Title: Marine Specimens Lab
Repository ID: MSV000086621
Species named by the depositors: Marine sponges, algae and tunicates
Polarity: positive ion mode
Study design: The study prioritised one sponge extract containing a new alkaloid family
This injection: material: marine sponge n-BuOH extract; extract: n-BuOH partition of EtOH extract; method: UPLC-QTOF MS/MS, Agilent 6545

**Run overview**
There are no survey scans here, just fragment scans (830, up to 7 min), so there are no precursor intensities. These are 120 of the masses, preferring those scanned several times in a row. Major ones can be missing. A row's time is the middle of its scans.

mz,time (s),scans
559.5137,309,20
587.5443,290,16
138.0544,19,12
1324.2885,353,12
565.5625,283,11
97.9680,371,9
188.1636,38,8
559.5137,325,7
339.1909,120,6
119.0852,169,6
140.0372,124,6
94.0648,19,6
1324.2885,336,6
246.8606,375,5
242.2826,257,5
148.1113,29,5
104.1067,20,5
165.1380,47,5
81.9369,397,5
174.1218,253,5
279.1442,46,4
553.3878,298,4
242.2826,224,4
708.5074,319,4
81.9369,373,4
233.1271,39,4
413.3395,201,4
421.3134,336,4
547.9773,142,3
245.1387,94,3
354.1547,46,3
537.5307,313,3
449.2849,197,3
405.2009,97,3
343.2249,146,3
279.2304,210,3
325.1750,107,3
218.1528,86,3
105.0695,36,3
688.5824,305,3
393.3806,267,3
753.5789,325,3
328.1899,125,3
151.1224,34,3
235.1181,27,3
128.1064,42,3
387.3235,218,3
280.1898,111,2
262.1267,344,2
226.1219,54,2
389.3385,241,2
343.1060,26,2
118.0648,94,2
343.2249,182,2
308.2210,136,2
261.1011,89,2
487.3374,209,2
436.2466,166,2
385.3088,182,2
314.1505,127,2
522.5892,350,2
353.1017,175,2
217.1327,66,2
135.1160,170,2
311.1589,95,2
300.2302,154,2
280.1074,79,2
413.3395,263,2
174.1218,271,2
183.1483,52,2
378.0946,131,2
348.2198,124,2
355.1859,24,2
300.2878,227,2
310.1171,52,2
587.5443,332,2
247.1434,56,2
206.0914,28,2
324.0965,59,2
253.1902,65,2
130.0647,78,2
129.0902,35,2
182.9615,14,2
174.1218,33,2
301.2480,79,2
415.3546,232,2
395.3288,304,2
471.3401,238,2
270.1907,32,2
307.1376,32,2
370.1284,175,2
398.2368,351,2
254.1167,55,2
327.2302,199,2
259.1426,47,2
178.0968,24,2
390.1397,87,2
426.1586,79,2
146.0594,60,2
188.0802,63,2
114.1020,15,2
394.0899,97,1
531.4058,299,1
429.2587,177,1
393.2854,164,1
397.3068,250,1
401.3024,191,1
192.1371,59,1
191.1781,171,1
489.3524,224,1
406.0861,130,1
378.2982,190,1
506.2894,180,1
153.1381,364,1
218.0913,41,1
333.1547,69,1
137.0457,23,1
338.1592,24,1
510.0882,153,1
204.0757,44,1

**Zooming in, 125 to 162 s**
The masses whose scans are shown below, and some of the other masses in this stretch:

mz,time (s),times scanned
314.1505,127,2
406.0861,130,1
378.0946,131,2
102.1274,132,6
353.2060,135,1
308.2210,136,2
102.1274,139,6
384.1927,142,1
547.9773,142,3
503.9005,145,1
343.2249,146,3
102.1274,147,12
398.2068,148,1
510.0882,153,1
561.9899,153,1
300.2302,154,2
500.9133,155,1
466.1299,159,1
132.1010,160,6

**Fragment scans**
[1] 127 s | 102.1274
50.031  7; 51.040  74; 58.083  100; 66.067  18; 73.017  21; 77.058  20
Best ion formula, uncertain: C6H16N+. Some main peaks are unassigned, so the spectrum may be mixed.

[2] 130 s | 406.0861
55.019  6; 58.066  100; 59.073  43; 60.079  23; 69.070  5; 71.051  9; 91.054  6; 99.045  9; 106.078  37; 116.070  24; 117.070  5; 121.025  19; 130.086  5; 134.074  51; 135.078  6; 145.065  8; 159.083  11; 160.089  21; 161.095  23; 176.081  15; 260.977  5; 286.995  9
Formula candidates: C17H16N3O9+ 0.34. By mass alone: 117.070 C9H9+, 116.070 C5H10NO2+, 99.045 C5H7O2+, 69.070 C5H9+, 60.079 C3H10N+, 58.066 C3H8N+, 55.019 C3H3O+.

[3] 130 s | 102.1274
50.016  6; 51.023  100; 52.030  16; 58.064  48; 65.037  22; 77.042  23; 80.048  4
C6H16N+; most likely C6H15N as [M+H]+. No structure assigned.

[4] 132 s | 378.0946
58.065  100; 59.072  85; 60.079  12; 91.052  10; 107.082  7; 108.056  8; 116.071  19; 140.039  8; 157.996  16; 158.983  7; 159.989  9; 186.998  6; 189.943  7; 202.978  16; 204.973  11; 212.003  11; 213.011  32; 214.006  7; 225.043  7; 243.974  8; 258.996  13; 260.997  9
By mass alone: 116.071 C5H10NO2+, 58.065 C3H8N+.

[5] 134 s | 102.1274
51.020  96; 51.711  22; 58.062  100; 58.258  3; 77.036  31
Ion formula C6H16N+; adduct and structure open. A better scan would help confirm this. Some main peaks are unassigned, so the spectrum may be mixed.

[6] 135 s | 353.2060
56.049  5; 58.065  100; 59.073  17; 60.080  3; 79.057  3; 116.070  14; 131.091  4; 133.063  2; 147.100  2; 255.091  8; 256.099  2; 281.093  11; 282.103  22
Formula candidates: C18H29N2O5+ 0.11. By mass alone: 116.070 C5H10NO2+, 58.065 C3H8N+.

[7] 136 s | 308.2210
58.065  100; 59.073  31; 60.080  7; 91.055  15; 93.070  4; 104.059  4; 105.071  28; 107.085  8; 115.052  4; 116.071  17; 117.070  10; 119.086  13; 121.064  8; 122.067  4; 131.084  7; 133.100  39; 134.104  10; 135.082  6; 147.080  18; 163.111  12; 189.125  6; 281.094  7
Best ion formula, uncertain: C18H30NO3+. (p = 0.64).
Peak assignments:
- 58.065 C3H8N+
- 60.080 C3H10N+
- 91.055 C7H7+
- 105.071 C8H9+
- 107.085 C8H11+
- 116.071 C5H10NO2+
- 117.070 C9H9+
- 119.086 C9H11+
- 121.064 C8H9O+
- 131.084 C10H11+
- 133.100 C10H13+
- 135.082 C9H11O+
- 147.080 C10H11O+
- 163.111 C11H15O+

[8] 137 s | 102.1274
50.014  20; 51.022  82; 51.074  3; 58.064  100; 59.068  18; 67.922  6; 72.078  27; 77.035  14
C6H16N+; most likely C6H15N as [M+H]+. No structure assigned.

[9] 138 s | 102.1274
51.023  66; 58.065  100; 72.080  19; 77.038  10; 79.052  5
C6H16N+; most likely C6H15N as [M+H]+. No structure assigned. (p = 0.97). Class: Organonitrogen compounds.
Candidates for C6H15N [M+H]+, with the chance of each:
- Triethylamine, CCN(CC)CC: 0.38
- N,N-dimethylbutylamine, CCCCN(C)C: 0.09
- hexylamine, CCCCCCN: 0.08
- not listed: 0.45
Peak assignments:
- 58.065 C3H8N+ (C3H8 lost)
- 72.080 C4H10N+ (C2H6 lost)

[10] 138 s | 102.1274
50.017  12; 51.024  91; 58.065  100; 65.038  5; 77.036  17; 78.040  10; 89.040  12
C6H16N+; most likely C6H15N as [M+H]+. No structure assigned.

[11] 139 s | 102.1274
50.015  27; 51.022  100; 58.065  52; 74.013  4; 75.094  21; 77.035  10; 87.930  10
C6H16N+; most likely C6H15N as [M+H]+. No structure assigned.

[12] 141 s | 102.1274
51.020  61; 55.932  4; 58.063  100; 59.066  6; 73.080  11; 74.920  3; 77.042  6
Ion formula C6H16N+; adduct and structure open. A better scan would help confirm this. Some main peaks are unassigned, so the spectrum may be mixed.

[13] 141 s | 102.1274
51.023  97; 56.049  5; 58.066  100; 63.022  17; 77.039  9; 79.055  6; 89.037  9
C6H16N+; most likely C6H15N as [M+H]+. No structure assigned.

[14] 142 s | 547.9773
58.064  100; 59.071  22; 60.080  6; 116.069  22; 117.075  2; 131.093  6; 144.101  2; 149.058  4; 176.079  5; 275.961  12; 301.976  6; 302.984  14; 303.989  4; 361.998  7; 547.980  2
By mass alone: 116.069 C5H10NO2+, 60.080 C3H10N+, 58.064 C3H8N+.

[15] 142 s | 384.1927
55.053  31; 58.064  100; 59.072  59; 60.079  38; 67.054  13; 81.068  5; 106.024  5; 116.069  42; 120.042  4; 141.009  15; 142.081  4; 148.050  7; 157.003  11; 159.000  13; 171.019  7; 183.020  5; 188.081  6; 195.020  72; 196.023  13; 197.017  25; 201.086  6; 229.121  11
By mass alone: 58.064 C3H8N+, 55.053 C4H7+.

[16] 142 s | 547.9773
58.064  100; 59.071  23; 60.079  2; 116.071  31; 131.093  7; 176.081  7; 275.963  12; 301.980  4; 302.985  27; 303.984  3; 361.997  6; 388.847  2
By mass alone: 116.071 C5H10NO2+, 58.064 C3H8N+.

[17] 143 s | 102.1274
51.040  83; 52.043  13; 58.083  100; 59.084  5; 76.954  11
Best ion formula, uncertain: C6H16N+. Some main peaks are unassigned, so the spectrum may be mixed.

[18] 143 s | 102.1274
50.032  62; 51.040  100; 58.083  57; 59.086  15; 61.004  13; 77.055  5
Best ion formula, uncertain: C6H16N+. Some main peaks are unassigned, so the spectrum may be mixed.

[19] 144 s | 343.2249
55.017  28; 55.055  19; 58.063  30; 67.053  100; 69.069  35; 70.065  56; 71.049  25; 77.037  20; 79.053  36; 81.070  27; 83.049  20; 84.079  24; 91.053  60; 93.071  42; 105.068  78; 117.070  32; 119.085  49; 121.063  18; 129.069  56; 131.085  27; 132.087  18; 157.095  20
By mass alone: 117.070 C9H9+, 93.071 C7H9+, 84.079 C5H10N+, 70.065 C4H8N+, 69.069 C5H9+, 55.055 C4H7+, 55.017 C3H3O+. Possible markers: 84.079 (lysine or pipecolate immonium), 70.065 (proline immonium).

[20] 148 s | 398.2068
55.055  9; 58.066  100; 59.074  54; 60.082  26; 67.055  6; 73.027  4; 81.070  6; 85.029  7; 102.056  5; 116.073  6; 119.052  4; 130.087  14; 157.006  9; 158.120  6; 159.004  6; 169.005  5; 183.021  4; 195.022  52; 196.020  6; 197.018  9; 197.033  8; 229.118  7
By mass alone: 130.087 C6H12NO2+, 85.029 C4H5O2+, 81.070 C6H9+, 67.055 C5H7+, 60.082 C3H10N+, 58.066 C3H8N+, 55.055 C4H7+.

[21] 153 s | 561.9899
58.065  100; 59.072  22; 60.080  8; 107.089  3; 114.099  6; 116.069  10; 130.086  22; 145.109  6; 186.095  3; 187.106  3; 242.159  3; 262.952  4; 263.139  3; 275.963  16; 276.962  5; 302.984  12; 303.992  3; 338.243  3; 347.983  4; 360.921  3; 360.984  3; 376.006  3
By mass alone: 60.080 C3H10N+, 58.065 C3H8N+.

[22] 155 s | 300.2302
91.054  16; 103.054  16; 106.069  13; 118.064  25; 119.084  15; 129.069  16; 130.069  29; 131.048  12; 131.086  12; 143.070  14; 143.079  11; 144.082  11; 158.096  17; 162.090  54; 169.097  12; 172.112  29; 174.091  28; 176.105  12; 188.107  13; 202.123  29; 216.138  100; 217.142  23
Best ion formula, uncertain: C20H30NO+. Another ion of the same compound would help confirm this. (p = 0.53).
Peak assignments:
- 91.054 C7H7+
- 103.054 C8H7+
- 118.064 C8H8N+
- 119.084 C9H11+
- 129.069 C10H9+
- 131.048 C9H7O+
- 131.086 C10H11+
- 144.082 C10H10N+
- 158.096 C11H12N+
- 162.090 C10H12NO+
- 172.112 C12H14N+
- 174.091 C11H12NO+
- 176.105 C11H14NO+
- 188.107 C12H14NO+
- 202.123 C13H16NO+ (C7H14 lost)
- 216.138 C14H18NO+ (C6H12 lost)

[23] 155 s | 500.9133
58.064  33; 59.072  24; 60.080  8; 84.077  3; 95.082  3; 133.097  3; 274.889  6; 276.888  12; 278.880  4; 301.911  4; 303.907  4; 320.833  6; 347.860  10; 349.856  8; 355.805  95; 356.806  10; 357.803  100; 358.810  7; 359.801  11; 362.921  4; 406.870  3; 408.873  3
By mass alone: 60.080 C3H10N+, 58.064 C3H8N+.

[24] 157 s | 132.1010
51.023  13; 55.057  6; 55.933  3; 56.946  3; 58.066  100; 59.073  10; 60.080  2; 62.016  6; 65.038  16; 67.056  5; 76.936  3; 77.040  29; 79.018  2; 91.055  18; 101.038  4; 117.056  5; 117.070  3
C6H14NO2+; most likely C6H13NO2 as [M+H]+. No structure assigned. A better scan would help confirm this. (p = 0.82).
Peak assignments:
- 51.023 C4H3+
- 58.066 C3H8N+ (C3H6O2 lost)
- 65.038 C5H5+

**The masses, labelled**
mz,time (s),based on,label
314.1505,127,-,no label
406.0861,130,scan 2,no label
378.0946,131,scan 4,no label
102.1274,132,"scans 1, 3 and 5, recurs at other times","probably C6H15N [M+H]+ (perhaps background, or a peak's tail)"
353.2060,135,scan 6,no label
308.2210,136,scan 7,tentatively C18H30NO3+
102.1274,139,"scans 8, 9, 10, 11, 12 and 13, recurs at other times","probably C6H15N [M+H]+ (perhaps background, or a peak's tail)"
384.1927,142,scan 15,no label
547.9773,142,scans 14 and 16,no label
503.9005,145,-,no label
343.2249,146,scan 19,no label
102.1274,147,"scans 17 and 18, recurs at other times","tentatively C6H16N+ (the spectrum may be mixed) (perhaps background, or a peak's tail)"
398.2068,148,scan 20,no label
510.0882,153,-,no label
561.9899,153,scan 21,no label
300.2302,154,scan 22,tentatively C20H30NO+
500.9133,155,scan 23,no label
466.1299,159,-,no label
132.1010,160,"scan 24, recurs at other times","probably C6H13NO2 [M+H]+ (perhaps background, or a peak's tail)"